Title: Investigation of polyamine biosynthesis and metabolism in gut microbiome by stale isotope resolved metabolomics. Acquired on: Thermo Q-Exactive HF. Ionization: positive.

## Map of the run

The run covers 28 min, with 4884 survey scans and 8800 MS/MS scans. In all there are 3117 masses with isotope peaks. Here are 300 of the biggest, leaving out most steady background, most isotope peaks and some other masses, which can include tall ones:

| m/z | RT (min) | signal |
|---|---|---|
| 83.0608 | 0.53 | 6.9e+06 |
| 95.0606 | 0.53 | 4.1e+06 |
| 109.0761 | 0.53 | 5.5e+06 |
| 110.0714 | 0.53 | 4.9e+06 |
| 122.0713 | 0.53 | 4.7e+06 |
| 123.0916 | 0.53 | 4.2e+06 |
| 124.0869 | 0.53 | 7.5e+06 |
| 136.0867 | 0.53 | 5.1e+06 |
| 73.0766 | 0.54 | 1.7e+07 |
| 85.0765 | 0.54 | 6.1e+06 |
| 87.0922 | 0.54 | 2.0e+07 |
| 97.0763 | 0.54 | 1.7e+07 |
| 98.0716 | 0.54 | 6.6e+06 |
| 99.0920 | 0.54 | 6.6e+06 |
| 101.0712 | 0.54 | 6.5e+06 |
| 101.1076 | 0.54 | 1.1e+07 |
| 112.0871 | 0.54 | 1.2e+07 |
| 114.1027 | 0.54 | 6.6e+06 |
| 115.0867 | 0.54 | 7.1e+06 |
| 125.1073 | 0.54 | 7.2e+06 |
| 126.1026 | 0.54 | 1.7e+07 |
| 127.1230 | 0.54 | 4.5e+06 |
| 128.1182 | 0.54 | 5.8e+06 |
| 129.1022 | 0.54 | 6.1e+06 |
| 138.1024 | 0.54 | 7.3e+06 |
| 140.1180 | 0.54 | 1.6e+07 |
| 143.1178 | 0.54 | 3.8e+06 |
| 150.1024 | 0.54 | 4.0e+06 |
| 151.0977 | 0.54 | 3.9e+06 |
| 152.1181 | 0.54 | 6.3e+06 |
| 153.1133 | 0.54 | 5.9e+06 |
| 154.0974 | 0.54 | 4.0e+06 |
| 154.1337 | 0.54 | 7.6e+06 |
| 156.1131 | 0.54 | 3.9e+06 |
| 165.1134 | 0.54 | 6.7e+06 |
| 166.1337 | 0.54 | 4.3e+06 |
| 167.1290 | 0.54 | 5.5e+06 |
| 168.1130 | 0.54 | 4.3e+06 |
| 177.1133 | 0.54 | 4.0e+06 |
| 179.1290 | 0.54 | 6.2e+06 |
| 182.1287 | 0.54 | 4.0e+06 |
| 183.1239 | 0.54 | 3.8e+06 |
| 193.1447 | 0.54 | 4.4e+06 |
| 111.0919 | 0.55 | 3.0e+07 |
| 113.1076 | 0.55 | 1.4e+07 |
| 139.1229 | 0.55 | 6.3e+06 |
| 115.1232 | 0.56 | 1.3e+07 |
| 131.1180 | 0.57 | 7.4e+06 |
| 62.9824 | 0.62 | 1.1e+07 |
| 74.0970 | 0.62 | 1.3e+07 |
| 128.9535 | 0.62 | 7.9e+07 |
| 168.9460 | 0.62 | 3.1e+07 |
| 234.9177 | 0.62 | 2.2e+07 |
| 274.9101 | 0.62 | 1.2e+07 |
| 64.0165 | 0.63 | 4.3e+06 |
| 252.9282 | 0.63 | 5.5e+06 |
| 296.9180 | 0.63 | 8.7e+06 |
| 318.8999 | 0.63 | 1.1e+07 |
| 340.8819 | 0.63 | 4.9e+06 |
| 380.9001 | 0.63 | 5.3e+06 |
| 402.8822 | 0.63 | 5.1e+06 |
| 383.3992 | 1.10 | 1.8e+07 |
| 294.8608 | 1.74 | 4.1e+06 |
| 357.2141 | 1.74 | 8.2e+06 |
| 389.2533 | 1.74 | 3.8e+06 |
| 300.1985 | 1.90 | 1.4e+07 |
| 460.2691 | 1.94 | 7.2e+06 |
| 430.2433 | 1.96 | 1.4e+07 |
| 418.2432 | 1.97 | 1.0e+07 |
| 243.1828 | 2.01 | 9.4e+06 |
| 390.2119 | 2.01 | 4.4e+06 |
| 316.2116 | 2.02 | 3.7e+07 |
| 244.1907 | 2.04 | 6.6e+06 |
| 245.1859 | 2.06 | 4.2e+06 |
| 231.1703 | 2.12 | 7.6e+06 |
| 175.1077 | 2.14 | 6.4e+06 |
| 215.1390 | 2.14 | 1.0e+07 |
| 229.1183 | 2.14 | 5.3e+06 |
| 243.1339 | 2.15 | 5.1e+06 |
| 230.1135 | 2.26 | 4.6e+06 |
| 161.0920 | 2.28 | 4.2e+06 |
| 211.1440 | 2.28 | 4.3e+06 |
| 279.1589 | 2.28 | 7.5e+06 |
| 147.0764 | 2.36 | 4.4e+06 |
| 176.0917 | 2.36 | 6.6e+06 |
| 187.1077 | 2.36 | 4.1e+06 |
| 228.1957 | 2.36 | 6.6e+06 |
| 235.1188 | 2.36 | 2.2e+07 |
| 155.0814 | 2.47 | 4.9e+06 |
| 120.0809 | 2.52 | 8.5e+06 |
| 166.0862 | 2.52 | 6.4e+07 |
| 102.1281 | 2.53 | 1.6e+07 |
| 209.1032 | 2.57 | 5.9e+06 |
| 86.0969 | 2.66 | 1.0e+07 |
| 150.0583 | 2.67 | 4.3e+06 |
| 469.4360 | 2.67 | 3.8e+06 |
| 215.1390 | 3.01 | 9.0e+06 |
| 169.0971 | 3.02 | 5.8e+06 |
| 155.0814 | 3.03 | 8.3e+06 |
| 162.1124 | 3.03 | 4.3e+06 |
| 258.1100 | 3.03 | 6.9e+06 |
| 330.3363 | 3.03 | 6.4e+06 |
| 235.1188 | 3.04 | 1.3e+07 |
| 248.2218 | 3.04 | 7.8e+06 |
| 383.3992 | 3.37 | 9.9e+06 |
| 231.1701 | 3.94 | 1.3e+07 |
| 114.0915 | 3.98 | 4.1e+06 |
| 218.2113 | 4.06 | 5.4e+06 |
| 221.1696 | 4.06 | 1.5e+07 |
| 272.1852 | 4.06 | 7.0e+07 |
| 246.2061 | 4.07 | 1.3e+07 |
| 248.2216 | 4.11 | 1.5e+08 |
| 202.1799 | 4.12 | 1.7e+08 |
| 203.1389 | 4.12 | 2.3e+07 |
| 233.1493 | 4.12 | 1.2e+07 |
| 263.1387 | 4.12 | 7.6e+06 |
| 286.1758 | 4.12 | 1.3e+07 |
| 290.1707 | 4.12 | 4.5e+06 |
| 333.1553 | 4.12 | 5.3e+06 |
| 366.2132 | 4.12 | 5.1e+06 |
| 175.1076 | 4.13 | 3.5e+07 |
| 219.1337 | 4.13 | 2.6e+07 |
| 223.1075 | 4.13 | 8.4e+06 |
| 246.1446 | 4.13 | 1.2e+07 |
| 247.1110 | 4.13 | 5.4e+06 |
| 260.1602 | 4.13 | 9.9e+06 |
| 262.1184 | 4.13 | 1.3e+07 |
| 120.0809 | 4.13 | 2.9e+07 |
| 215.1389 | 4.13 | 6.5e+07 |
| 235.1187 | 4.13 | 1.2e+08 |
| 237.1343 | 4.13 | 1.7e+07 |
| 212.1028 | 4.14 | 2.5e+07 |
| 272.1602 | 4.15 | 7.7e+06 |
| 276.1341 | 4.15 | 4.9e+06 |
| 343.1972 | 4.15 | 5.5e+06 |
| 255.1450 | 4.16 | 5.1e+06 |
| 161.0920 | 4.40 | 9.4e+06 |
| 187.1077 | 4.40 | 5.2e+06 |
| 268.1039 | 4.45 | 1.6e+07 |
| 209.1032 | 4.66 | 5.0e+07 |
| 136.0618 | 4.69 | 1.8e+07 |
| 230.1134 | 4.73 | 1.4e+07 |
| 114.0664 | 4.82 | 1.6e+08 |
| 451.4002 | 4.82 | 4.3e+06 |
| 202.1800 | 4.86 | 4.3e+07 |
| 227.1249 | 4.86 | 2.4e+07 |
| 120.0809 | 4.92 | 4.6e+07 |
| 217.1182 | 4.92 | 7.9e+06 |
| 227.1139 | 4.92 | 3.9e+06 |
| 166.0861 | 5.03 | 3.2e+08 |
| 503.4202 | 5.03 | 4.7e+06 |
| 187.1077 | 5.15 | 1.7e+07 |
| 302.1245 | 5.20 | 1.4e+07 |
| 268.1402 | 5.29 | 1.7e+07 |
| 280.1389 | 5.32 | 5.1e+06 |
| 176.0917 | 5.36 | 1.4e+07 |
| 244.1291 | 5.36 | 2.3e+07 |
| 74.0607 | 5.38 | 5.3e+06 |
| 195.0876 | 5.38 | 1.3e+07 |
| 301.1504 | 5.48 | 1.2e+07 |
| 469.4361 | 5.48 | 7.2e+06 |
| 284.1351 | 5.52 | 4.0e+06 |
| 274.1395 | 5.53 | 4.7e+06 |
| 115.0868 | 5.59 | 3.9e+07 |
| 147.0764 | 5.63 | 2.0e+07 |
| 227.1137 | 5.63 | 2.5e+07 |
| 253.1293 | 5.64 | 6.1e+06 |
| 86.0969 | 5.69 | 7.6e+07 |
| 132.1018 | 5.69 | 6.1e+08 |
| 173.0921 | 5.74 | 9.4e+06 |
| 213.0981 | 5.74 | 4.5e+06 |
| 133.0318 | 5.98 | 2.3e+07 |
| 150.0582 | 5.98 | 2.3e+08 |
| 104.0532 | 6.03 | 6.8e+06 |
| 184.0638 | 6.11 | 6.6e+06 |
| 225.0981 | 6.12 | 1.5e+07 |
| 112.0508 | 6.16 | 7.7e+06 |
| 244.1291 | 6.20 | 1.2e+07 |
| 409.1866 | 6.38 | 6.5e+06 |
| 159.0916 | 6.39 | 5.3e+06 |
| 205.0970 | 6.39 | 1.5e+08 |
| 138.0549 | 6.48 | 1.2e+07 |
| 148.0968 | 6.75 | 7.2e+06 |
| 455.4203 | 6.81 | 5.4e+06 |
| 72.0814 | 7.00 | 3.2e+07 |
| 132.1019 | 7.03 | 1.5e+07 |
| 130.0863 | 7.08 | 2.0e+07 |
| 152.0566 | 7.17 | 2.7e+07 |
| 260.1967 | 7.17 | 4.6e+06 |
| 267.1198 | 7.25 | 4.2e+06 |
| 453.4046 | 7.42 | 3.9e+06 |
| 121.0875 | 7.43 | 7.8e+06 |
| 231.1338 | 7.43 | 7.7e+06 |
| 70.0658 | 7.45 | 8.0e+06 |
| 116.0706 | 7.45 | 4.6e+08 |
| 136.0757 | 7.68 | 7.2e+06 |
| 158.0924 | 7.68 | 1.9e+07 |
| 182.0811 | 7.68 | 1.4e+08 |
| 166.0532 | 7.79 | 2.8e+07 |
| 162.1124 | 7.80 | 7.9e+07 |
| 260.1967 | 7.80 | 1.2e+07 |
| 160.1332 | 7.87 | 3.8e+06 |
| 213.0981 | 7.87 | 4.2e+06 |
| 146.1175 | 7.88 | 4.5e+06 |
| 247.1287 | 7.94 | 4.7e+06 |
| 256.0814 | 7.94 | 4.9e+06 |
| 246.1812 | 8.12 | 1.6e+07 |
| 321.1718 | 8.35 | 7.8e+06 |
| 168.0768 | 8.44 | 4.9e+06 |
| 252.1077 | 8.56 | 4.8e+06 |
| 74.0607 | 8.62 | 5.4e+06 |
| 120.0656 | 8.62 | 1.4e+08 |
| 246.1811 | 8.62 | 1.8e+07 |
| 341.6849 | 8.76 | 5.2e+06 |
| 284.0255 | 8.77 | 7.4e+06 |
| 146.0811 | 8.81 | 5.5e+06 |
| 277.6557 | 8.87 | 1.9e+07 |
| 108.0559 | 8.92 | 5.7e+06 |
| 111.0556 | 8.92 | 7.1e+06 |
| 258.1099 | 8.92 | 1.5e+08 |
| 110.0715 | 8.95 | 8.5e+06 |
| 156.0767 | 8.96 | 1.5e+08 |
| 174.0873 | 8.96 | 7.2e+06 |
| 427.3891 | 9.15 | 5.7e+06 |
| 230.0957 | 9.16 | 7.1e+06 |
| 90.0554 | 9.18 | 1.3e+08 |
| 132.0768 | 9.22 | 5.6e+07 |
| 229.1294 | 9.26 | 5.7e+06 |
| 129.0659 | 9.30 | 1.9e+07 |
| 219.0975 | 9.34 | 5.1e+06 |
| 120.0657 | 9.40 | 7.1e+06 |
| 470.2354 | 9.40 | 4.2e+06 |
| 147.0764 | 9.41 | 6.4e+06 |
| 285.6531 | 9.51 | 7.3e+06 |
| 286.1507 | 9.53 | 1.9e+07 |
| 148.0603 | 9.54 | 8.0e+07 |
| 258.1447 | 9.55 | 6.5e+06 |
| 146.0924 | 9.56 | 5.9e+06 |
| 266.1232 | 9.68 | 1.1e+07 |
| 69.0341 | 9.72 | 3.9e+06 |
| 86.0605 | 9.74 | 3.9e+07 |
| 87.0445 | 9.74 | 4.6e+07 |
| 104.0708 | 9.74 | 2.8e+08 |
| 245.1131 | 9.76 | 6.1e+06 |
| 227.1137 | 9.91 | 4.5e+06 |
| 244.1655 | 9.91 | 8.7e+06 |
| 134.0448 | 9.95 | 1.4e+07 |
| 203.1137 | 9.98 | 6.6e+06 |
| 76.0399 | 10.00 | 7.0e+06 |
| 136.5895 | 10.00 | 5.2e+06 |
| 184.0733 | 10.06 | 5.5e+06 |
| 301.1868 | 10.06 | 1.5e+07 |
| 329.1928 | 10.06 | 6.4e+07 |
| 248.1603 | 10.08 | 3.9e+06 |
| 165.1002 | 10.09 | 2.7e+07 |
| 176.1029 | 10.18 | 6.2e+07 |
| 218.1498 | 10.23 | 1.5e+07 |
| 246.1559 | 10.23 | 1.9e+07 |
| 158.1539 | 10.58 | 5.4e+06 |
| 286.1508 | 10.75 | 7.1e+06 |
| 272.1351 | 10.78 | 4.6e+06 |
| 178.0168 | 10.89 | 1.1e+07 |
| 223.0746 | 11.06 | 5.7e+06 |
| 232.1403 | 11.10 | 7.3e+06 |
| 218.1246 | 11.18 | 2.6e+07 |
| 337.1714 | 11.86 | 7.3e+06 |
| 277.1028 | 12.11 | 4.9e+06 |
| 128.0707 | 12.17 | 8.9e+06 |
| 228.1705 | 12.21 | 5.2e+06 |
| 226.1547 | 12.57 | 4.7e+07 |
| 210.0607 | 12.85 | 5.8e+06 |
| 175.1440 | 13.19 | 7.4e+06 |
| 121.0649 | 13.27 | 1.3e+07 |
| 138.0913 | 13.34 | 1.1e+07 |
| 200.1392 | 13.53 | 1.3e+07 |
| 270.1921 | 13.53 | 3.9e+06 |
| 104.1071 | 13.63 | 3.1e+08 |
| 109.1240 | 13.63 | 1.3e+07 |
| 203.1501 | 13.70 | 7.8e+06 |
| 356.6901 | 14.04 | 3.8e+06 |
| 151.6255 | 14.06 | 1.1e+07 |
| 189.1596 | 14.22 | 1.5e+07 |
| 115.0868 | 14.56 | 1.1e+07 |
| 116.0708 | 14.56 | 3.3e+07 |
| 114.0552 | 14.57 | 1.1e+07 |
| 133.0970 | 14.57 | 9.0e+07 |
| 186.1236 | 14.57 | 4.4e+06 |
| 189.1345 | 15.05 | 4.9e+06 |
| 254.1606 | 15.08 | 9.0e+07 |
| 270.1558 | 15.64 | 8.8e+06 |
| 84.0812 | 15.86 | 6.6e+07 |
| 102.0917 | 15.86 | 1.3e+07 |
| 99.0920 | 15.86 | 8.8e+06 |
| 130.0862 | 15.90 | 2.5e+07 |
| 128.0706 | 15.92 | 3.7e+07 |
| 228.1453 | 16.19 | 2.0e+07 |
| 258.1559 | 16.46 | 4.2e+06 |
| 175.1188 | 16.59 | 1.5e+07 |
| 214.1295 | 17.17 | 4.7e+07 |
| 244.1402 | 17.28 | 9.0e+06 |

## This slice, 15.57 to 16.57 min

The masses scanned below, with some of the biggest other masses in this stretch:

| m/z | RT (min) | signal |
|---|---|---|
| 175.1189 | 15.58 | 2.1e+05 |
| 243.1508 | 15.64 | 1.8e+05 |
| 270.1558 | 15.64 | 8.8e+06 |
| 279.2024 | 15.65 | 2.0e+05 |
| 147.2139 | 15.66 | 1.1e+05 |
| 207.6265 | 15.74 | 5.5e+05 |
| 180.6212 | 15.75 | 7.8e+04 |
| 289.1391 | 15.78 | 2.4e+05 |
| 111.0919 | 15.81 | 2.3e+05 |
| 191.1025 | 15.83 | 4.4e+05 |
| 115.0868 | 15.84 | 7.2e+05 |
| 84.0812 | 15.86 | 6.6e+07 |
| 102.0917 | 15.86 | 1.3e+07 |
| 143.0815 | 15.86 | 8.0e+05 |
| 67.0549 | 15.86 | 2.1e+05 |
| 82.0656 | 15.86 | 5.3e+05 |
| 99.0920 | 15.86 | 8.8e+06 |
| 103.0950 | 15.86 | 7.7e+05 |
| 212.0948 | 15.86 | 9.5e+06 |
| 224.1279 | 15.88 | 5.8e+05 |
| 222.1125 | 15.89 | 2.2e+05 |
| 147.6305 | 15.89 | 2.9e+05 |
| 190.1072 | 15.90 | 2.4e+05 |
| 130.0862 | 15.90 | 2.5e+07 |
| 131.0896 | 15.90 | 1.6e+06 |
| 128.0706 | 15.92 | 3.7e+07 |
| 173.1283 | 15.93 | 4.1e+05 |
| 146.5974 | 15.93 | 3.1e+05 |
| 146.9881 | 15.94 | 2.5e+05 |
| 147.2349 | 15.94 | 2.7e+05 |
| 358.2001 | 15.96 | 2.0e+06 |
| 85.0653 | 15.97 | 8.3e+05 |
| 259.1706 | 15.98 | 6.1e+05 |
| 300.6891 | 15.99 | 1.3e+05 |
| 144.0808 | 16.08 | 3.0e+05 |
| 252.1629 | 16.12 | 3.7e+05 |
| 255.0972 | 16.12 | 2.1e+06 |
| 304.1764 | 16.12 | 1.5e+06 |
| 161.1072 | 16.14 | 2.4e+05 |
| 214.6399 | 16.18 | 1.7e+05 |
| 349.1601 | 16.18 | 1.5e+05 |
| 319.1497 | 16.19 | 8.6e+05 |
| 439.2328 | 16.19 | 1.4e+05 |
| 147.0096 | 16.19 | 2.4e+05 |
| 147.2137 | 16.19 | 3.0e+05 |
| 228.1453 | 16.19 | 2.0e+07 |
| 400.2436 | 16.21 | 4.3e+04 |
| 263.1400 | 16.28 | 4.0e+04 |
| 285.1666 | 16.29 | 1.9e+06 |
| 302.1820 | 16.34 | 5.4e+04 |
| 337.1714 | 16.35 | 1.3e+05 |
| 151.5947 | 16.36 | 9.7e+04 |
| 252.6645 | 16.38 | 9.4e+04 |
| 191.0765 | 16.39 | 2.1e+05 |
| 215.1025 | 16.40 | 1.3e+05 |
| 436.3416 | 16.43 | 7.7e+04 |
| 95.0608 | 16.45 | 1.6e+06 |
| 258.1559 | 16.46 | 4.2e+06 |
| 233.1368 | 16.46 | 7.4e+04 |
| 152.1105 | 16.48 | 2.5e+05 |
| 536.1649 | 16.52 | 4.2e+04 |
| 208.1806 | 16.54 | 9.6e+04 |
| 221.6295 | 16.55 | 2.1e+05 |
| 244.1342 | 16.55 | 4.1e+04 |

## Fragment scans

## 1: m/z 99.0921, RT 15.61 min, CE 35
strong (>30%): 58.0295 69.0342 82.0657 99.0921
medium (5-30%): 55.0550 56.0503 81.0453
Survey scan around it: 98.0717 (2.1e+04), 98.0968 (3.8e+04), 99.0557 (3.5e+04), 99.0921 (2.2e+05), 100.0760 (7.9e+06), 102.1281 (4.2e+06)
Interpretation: Precursor loses NH3 to 82.0657. Low-mass fragments fit 82.0657 C5H8N+.

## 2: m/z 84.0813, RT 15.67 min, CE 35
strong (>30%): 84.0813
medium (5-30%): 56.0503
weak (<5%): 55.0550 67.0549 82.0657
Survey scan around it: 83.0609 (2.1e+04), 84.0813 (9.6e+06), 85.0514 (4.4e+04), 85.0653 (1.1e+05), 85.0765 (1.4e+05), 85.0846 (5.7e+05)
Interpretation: Precursor loses NH3 to 67.0549, C2H4 to 56.0503. Low-mass fragments fit 67.0549 C5H7+.

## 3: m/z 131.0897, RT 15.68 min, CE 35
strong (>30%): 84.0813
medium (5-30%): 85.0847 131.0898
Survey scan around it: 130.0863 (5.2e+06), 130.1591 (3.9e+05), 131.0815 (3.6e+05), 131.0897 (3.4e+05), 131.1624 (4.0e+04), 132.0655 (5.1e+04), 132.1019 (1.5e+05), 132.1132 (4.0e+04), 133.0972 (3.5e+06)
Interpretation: Likely formula C6H11NO2 ([M+H]+, ion C6H12NO2+). Confidence 0.73. Likely class: Carboxylic acids and derivatives. The selected precursor is its M+1 isotope peak. The spectrum may be mixed.

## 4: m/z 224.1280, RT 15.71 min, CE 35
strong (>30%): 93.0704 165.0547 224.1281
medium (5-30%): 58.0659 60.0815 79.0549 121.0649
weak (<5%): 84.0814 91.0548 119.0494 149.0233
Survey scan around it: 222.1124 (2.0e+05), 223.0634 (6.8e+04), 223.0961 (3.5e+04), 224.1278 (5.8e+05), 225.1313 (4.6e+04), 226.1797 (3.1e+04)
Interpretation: The ion is C12H18NO3+. Confidence 1.00.
Candidates for C12H18NO3 [M]+, with the chance of each: tyrosine betaine, C[N+](C)(C)C(Cc1ccc(O)cc1)C(=O)O (0.10); C[N+](C)(C)CC(OC(=O)O)c1ccccc1 (in silico) (0.05); other (0.85)
Annotated peaks: 58.0659 C3H8N+; 60.0815 C3H10N+; 79.0549 C6H7+; 84.0814 C5H10N+; 91.0548 C7H7+; 93.0704 C7H9+; 119.0494 C8H7O+; 121.0649 C8H9O+; 165.0547 C9H9O3+ loss of C3H9N; 224.1281 precursor

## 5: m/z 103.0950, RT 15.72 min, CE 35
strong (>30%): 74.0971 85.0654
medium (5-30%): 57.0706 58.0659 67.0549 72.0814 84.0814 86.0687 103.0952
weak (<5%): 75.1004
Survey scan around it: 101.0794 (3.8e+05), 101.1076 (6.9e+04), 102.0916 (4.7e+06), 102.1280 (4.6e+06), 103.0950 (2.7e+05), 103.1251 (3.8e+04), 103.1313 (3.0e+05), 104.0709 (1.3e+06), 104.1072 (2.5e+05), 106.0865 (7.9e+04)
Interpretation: The ion is C5H12NO+. The selected precursor is its M+1 isotope peak. Confidence 0.90. The spectrum may be mixed.

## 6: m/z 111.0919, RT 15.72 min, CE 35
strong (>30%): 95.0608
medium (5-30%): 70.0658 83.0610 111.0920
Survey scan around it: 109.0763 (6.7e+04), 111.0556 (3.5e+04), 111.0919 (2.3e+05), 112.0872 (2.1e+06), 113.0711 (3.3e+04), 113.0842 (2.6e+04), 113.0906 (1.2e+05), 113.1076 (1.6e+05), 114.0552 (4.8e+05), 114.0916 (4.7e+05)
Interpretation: The ion is C6H11N2+. Confidence 1.00.
Annotated peaks: 70.0658 C4H8N+ loss of C2H3N; 83.0610 C4H7N2+ loss of C2H4; 95.0608 C5H7N2+ loss of CH4; 111.0920 precursor

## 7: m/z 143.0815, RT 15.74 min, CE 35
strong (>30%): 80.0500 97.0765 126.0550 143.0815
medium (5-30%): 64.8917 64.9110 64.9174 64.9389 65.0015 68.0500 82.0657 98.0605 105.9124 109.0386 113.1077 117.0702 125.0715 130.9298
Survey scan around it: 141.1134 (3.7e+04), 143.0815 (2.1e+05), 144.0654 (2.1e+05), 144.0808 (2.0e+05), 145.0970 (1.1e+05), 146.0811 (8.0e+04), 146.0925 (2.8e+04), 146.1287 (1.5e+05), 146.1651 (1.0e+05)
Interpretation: Precursor loses NH3 to 126.0550, CH3NO to 98.0605, CH2O2 to 97.0765, C2H5NO2 to 68.0500. Tentative formulas, best first: C6H11N2O2+ 0.95. The first would be C6H10N2O2 as [M+H]+. If C6H11N2O2+: assigned ions: 126.0550 C6H8NO2+, 125.0715 C6H9N2O+, 98.0605 C5H8NO+, 97.0765 C5H9N2+, 82.0657 C5H8N+, 80.0500 C5H6N+, 68.0500 C4H6N+, 65.0015 C4HO+.

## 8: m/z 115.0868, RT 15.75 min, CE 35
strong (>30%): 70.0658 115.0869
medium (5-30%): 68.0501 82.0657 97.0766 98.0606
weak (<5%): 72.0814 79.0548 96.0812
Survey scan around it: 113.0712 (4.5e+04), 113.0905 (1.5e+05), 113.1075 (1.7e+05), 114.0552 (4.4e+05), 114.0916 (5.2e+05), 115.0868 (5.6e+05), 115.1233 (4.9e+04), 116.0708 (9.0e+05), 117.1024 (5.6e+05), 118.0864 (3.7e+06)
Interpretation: The ion is C5H11N2O+. Confidence 0.99.
Candidates, with the chance of each: 3-aminopiperidin-2-one, NC1CCCNC1=O as [M+H]+ (0.19); Ornithine, NCCCC(N)C(=O)O as [M+H-H2O]+ (0.05); prolinamide, NC(=O)C1CCCN1 as [M+H]+ (0.03); other (0.73)
Annotated peaks: 68.0501 C4H6N+ loss of CH5NO; 70.0658 C4H8N+ loss of CH3NO; 72.0814 C4H10N+ loss of HNCO; 97.0766 C5H9N2+ loss of H2O; 98.0606 C5H8NO+ loss of NH3; 115.0869 precursor

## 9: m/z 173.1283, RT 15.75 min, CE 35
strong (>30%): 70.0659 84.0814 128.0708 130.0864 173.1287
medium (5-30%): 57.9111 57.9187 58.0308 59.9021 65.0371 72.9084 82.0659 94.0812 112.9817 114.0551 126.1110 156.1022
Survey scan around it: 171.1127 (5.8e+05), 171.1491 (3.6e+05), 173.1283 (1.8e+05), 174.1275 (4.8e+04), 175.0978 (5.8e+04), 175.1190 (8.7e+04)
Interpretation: Likely formula C8H16N2O2 ([M+H]+, ion C8H17N2O2+). Confidence 0.84.
Annotated peaks: 70.0659 C4H8N+; 82.0659 C5H8N+ loss of C3H9NO2; 84.0814 C5H10N+ loss of C3H7NO2; 114.0551 C5H8NO2+ loss of C3H9N; 128.0708 C6H10NO2+ loss of C2H7N; 130.0864 C6H12NO2+ loss of C2H5N; 156.1022 C8H14NO2+ loss of NH3; 173.1287 precursor

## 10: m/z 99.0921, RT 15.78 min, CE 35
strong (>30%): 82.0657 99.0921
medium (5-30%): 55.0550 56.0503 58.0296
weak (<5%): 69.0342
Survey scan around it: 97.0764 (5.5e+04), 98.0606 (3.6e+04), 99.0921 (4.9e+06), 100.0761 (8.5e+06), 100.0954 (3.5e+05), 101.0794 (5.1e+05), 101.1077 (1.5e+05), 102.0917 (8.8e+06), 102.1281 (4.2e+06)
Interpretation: The ion is C5H11N2+. Confidence 1.00. Likely class: Organonitrogen compounds.
Candidates for C5H10N2 [M+H]+, with the chance of each: 5-aminopentanenitrile, N#CCCCCN (0.44); other (0.56)
Annotated peaks: 55.0550 C4H7+ loss of CH4N2; 56.0503 C3H6N+ loss of C2H5N; 82.0657 C5H8N+ loss of NH3; 99.0921 precursor

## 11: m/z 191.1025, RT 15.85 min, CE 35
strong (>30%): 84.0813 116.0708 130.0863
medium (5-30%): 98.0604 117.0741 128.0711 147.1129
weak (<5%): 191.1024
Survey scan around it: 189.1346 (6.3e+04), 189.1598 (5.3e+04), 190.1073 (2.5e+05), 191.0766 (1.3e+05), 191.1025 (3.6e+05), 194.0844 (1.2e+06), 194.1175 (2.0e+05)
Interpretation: The ion is C7H15N2O4+. Confidence 1.00. Likely class: Carboxylic acids and derivatives.
Candidates for C7H14N2O4 [M+H]+, with the chance of each: 6-amino-2-(carboxyamino)hexanoic acid, NCCCCC(NC(=O)O)C(=O)O (0.24); Lysine Nz-Carboxylic Acid, NC(CCCCNC(=O)O)C(=O)O (0.13); other (0.63)
Annotated peaks: 84.0813 C5H10N+; 98.0604 C5H8NO+ loss of C2H7NO3; 116.0708 C5H10NO2+ loss of C2H5NO2; 128.0711 C6H10NO2+ loss of CH5NO2; 130.0863 C6H12NO2+ loss of CH3NO2; 147.1129 C6H15N2O2+ loss of CO2; 191.1024 precursor

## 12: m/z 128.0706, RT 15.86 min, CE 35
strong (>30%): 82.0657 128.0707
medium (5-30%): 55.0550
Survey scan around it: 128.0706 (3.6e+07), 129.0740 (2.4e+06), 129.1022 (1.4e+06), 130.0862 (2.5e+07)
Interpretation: The ion is C6H10NO2+. Confidence 1.00.
Candidates, with the chance of each: O=C(O)C1=NCCCC1 as [M+H]+ (0.17); Isoguvacine, O=C(O)C1=CCNCC1 as [M+H]+ (0.07); O=C(O)C1CCC(O)CN1 as [M+H-H2O]+ (0.04); 4-Methylene-proline, C=C1CNC(C(=O)O)C1 as [M+H]+ (0.04); other (0.68)
Annotated peaks: 55.0550 C4H7+ loss of C2H3NO2; 82.0657 C5H8N+ loss of CH2O2; 128.0707 precursor

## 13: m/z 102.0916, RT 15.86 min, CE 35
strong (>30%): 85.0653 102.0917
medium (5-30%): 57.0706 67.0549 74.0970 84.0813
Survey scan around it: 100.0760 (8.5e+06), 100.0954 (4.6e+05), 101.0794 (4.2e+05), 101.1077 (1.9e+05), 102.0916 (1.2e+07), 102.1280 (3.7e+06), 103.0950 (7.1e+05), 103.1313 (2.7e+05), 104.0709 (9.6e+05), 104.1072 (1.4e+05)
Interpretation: The ion is C5H12NO+. May be an in-source fragment. Confidence 1.00.
Annotated peaks: 57.0706 C4H9+ loss of CH3NO; 67.0549 C5H7+ loss of H2O + NH3; 74.0970 C4H12N+ loss of CO; 84.0813 C5H10N+ loss of H2O; 85.0653 C5H9O+ loss of NH3; 102.0917 precursor

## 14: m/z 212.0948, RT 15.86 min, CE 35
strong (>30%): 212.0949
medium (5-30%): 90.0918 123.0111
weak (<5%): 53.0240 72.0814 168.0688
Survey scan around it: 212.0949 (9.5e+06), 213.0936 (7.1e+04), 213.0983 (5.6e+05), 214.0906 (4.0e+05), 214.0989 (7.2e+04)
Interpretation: The ion is C7H18NO4S+. Confidence 1.00. Likely class: Organic sulfonic acids and derivatives.
Annotated peaks: 72.0814 C4H10N+; 90.0918 C4H12NO+; 123.0111 C3H7O3S+ loss of C4H11NO; 168.0688 C5H14NO3S+ loss of C2H4O; 212.0949 precursor

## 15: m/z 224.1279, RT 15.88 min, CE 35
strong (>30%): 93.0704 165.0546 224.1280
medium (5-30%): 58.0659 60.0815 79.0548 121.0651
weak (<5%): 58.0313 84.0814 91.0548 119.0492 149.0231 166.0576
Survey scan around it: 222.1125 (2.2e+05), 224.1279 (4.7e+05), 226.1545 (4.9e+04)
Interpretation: The ion is C12H18NO3+. Confidence 1.00.
Candidates for C12H18NO3 [M]+, with the chance of each: tyrosine betaine, C[N+](C)(C)C(Cc1ccc(O)cc1)C(=O)O (0.10); C[N+](C)(C)CC(OC(=O)O)c1ccccc1 (in silico) (0.05); other (0.85)
Annotated peaks: 58.0659 C3H8N+; 60.0815 C3H10N+; 79.0548 C6H7+; 84.0814 C5H10N+; 91.0548 C7H7+; 93.0704 C7H9+; 119.0492 C8H7O+; 121.0651 C8H9O+; 165.0546 C9H9O3+ loss of C3H9N; 224.1280 precursor

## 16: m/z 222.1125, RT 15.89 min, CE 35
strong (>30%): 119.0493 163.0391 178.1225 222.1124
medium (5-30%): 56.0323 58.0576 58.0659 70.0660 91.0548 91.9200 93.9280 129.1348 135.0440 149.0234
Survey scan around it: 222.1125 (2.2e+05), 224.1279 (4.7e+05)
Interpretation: The ion is C12H16NO3+. Confidence 1.00.
Candidates for C12H16NO3 [M]+, with the chance of each: C[N+](C)(C)CC(=O)c1ccc(C(=O)O)cc1 (in silico) (0.09); C[N+](C)(C)C(C(=O)O)C(=O)c1ccccc1 (in silico) (0.07); other (0.84)
Annotated peaks: 58.0659 C3H8N+; 70.0660 C4H8N+; 91.0548 C7H7+; 119.0493 C8H7O+; 135.0440 C8H7O2+ loss of C4H9NO; 149.0234 C8H5O3+ loss of C4H11N; 163.0391 C9H7O3+ loss of C3H9N; 178.1225 C11H16NO+ loss of CO2; 222.1124 precursor

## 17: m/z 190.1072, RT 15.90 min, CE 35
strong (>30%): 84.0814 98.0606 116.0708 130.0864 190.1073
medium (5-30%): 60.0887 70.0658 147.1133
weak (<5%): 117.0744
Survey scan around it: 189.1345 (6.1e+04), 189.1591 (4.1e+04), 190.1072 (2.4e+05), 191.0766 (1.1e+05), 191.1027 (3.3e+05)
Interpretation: The ion is C8H16NO4+. Confidence 1.00. Likely class: Carboxylic acids and derivatives.
Annotated peaks: 70.0658 C4H8N+; 84.0814 C5H10N+; 98.0606 C5H8NO+ loss of C3H8O3; 116.0708 C5H10NO2+ loss of C3H6O2; 130.0864 C6H12NO2+ loss of C2H4O2; 190.1073 precursor

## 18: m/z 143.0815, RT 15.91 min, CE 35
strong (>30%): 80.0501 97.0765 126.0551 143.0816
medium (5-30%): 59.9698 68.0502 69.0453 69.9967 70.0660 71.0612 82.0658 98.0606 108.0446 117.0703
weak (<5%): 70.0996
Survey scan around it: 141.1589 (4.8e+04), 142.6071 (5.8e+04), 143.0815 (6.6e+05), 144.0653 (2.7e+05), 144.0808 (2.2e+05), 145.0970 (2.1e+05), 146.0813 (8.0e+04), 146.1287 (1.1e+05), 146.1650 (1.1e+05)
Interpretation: The ion is C6H11N2O2+. Confidence 1.00. Likely class: Carboxylic acids and derivatives.
Annotated peaks: 68.0502 C4H6N+ loss of C2H5NO2; 69.0453 C3H5N2+ loss of C3H6O2; 70.0660 C4H8N+ loss of C2H3NO2; 71.0612 C3H7N2+ loss of C3H4O2; 80.0501 C5H6N+ loss of CH5NO2; 82.0658 C5H8N+ loss of CH3NO2; 97.0765 C5H9N2+ loss of CH2O2; 98.0606 C5H8NO+ loss of CH3NO; 108.0446 C6H6NO+ loss of H2O + NH3; 126.0551 C6H8NO2+ loss of NH3; 143.0816 precursor

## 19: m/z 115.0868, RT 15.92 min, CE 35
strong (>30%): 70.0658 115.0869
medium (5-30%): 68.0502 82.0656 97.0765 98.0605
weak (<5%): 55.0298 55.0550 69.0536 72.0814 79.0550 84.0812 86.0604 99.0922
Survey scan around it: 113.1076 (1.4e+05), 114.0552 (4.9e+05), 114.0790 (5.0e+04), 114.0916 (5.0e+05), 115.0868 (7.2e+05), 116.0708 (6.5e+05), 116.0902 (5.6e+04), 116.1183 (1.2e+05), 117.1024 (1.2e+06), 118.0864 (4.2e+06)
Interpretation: The ion is C5H11N2O+. Confidence 0.99.
Candidates, with the chance of each: 3-aminopiperidin-2-one, NC1CCCNC1=O as [M+H]+ (0.18); Ornithine, NCCCC(N)C(=O)O as [M+H-H2O]+ (0.05); prolinamide, NC(=O)C1CCCN1 as [M+H]+ (0.03); other (0.74)
Annotated peaks: 55.0298 C2H3N2+ loss of C3H8O; 55.0550 C4H7+ loss of CH4N2O; 68.0502 C4H6N+ loss of CH5NO; 70.0658 C4H8N+ loss of CH3NO; 72.0814 C4H10N+ loss of HNCO; 86.0604 C4H8NO+ loss of CH3N; 97.0765 C5H9N2+ loss of H2O; 98.0605 C5H8NO+ loss of NH3; 115.0869 precursor

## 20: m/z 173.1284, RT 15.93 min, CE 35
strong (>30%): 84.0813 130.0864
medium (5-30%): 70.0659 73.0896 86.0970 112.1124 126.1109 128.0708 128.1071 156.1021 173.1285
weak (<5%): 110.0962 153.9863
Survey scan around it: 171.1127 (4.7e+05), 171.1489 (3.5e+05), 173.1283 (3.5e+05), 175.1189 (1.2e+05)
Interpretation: Level 3: related to the [M+H]+ ion of N-Methyllysine, CNCCCCC(N)C(=O)O, with +C (+12.0000 Da). 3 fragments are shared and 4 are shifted. So [M+H]+ of C8H16N2O2. The scaffold is a hypothesis.
Annotated peaks: 70.0659 C4H8N+; 84.0813 C5H10N+ loss of C3H7NO2; 110.0962 C7H12N+ loss of CH5NO2; 112.1124 C7H14N+ loss of CH3NO2; 128.1071 C7H14NO+ loss of CH3NO; 130.0864 C6H12NO2+ loss of C2H5N; 156.1021 C8H14NO2+ loss of NH3; 173.1285 precursor

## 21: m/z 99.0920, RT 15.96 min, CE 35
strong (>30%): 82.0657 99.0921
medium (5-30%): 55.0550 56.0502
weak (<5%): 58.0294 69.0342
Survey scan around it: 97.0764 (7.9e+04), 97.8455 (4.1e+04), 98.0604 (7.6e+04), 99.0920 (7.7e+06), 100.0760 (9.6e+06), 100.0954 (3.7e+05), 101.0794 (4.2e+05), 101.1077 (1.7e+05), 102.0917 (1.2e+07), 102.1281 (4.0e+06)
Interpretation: The ion is C5H11N2+. Confidence 1.00. Likely class: Organonitrogen compounds.
Candidates for C5H10N2 [M+H]+, with the chance of each: 5-aminopentanenitrile, N#CCCCCN (0.44); other (0.56)
Annotated peaks: 55.0550 C4H7+ loss of CH4N2; 56.0502 C3H6N+ loss of C2H5N; 82.0657 C5H8N+ loss of NH3; 99.0921 precursor

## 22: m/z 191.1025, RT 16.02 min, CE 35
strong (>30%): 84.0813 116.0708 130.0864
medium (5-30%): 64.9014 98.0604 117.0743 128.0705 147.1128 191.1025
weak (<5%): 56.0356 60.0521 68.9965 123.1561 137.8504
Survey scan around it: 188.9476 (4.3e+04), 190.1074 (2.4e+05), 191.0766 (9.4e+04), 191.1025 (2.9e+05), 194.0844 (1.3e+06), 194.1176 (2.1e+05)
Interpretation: The ion is C7H15N2O4+. Confidence 1.00. Likely class: Carboxylic acids and derivatives.
Candidates for C7H14N2O4 [M+H]+, with the chance of each: 6-amino-2-(carboxyamino)hexanoic acid, NCCCCC(NC(=O)O)C(=O)O (0.24); Lysine Nz-Carboxylic Acid, NC(CCCCNC(=O)O)C(=O)O (0.13); other (0.63)
Annotated peaks: 68.9965 C3HO2+; 84.0813 C5H10N+; 98.0604 C5H8NO+ loss of C2H7NO3; 116.0708 C5H10NO2+ loss of C2H5NO2; 128.0705 C6H10NO2+ loss of CH5NO2; 130.0864 C6H12NO2+ loss of CH3NO2; 147.1128 C6H15N2O2+ loss of CO2; 191.1025 precursor

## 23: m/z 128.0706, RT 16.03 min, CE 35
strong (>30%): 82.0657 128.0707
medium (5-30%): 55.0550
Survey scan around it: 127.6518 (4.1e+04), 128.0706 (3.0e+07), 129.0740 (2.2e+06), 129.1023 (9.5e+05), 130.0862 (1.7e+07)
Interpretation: The ion is C6H10NO2+. Confidence 1.00.
Candidates, with the chance of each: O=C(O)C1=NCCCC1 as [M+H]+ (0.17); Isoguvacine, O=C(O)C1=CCNCC1 as [M+H]+ (0.07); O=C(O)C1CCC(O)CN1 as [M+H-H2O]+ (0.04); 4-Methylene-proline, C=C1CNC(C(=O)O)C1 as [M+H]+ (0.04); other (0.68)
Annotated peaks: 55.0550 C4H7+ loss of C2H3NO2; 82.0657 C5H8N+ loss of CH2O2; 128.0707 precursor

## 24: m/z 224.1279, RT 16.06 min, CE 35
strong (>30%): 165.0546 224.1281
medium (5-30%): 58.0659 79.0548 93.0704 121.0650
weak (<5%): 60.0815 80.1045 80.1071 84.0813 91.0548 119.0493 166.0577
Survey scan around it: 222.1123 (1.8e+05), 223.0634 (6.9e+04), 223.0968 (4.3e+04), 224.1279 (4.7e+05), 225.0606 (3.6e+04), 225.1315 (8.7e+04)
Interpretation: The ion is C12H18NO3+. Confidence 1.00.
Candidates for C12H18NO3 [M]+, with the chance of each: tyrosine betaine, C[N+](C)(C)C(Cc1ccc(O)cc1)C(=O)O (0.10); C[N+](C)(C)CC(OC(=O)O)c1ccccc1 (in silico) (0.05); other (0.85)
Annotated peaks: 58.0659 C3H8N+; 60.0815 C3H10N+; 79.0548 C6H7+; 84.0813 C5H10N+; 91.0548 C7H7+; 93.0704 C7H9+; 119.0493 C8H7O+; 121.0650 C8H9O+; 165.0546 C9H9O3+ loss of C3H9N; 224.1281 precursor

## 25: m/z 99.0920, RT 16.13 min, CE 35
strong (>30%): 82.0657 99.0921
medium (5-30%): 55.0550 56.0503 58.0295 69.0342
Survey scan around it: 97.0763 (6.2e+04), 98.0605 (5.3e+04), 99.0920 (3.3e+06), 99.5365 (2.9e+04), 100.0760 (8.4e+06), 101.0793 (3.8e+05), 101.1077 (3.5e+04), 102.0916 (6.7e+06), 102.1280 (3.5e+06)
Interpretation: The ion is C5H11N2+. Confidence 1.00. Likely class: Organonitrogen compounds.
Candidates for C5H10N2 [M+H]+, with the chance of each: 5-aminopentanenitrile, N#CCCCCN (0.44); other (0.56)
Annotated peaks: 55.0550 C4H7+ loss of CH4N2; 56.0503 C3H6N+ loss of C2H5N; 82.0657 C5H8N+ loss of NH3; 99.0921 precursor

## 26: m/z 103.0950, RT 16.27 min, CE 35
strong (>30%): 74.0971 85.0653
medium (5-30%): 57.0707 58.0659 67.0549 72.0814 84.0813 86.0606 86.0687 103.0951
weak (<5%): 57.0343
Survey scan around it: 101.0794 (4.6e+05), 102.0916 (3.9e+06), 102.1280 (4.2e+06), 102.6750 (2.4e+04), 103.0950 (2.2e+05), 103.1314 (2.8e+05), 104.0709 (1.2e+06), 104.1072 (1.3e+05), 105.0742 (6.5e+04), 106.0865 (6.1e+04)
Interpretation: Unknown. The spectrum may be mixed.

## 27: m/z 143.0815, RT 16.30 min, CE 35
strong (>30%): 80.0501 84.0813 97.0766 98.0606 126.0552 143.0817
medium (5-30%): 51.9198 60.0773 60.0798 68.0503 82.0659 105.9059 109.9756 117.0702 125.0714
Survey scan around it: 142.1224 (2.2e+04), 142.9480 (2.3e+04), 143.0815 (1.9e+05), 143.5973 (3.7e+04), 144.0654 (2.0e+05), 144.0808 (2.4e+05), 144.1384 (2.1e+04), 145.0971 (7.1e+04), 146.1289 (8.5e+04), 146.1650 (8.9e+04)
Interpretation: Precursor loses NH3 to 126.0552, H2O to 125.0714, CH3NO to 98.0606, CH2O2 to 97.0766. Tentative formulas, best first: C6H11N2O2+ 0.95. If C6H11N2O2+: fragments: 126.0552 C6H8NO2+, 125.0714 C6H9N2O+, 98.0606 C5H8NO+, 97.0766 C5H9N2+, 84.0813 C5H10N+, 82.0659 C5H8N+, 80.0501 C5H6N+, 68.0503 C4H6N+.

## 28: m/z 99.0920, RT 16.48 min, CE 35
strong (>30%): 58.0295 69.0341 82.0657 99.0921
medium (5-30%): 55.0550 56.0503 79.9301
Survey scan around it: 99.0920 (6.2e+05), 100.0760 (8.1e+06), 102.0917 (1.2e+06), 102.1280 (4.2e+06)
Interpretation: The ion is C5H11N2+. Confidence 1.00. Likely class: Organonitrogen compounds.
Candidates for C5H10N2 [M+H]+, with the chance of each: 5-aminopentanenitrile, N#CCCCCN (0.44); other (0.56)
Annotated peaks: 55.0550 C4H7+ loss of CH4N2; 56.0503 C3H6N+ loss of C2H5N; 82.0657 C5H8N+ loss of NH3; 99.0921 precursor

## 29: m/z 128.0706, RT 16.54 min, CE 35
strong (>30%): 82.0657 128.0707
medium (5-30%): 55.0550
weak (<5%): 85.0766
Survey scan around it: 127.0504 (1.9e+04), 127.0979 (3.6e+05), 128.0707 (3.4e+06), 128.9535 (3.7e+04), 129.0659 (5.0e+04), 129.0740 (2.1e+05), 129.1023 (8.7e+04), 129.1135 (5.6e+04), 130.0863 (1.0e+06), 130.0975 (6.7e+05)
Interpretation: The ion is C6H10NO2+. Confidence 1.00.
Annotated peaks: 55.0550 C4H7+ loss of C2H3NO2; 82.0657 C5H8N+ loss of CH2O2; 128.0707 precursor

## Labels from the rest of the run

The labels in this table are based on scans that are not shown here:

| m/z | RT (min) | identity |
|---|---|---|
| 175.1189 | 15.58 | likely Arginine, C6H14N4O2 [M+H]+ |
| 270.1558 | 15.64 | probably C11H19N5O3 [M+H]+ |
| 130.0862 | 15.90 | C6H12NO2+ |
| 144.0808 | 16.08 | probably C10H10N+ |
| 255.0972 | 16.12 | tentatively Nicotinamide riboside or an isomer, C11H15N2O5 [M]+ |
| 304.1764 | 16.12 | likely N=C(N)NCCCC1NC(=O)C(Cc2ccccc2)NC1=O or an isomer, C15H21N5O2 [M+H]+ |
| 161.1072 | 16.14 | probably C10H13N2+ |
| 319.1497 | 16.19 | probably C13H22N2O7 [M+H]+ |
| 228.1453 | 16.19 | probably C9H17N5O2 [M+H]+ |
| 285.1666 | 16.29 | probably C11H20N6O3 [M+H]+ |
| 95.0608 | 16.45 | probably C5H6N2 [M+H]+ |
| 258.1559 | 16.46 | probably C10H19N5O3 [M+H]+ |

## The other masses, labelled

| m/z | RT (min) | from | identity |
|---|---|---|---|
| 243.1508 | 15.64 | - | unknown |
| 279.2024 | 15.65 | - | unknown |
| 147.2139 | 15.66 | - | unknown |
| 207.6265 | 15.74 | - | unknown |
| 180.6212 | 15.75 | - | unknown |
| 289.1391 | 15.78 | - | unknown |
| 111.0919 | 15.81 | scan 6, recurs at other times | C6H11N2+ (perhaps background, or a peak's tail) |
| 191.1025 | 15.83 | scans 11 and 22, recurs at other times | C7H15N2O4+ (perhaps background, or a peak's tail) |
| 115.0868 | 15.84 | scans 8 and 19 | C5H11N2O+ |
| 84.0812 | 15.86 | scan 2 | unknown |
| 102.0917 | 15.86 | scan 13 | C5H12NO+ |
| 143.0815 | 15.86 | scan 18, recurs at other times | C6H11N2O2+ (perhaps background, or a peak's tail) |
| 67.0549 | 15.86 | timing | probably an in-source fragment of the molecule that gives 102.0917 (C5H12NO+) |
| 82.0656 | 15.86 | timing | probably an in-source fragment of the molecule that gives 128.0706 (C6H10NO2+) |
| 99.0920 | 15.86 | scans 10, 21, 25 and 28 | C5H11N2+ |
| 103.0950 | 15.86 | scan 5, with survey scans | probably an isotope peak of 102.0917 |
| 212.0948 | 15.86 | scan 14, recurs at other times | C7H18NO4S+ (perhaps background, or a peak's tail) |
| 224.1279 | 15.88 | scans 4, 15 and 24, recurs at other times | C12H18NO3+ (perhaps background, or a peak's tail) |
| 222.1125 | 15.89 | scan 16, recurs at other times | C12H16NO3+ (perhaps background, or a peak's tail) |
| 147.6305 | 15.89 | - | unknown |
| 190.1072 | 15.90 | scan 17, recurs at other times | C8H16NO4+ (perhaps background, or a peak's tail) |
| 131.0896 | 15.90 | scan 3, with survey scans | probably an isotope peak of 130.0862 |
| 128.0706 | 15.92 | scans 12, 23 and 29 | C6H10NO2+ |
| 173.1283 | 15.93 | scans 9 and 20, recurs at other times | probably C8H16N2O2 [M+H]+ (perhaps background, or a peak's tail) |
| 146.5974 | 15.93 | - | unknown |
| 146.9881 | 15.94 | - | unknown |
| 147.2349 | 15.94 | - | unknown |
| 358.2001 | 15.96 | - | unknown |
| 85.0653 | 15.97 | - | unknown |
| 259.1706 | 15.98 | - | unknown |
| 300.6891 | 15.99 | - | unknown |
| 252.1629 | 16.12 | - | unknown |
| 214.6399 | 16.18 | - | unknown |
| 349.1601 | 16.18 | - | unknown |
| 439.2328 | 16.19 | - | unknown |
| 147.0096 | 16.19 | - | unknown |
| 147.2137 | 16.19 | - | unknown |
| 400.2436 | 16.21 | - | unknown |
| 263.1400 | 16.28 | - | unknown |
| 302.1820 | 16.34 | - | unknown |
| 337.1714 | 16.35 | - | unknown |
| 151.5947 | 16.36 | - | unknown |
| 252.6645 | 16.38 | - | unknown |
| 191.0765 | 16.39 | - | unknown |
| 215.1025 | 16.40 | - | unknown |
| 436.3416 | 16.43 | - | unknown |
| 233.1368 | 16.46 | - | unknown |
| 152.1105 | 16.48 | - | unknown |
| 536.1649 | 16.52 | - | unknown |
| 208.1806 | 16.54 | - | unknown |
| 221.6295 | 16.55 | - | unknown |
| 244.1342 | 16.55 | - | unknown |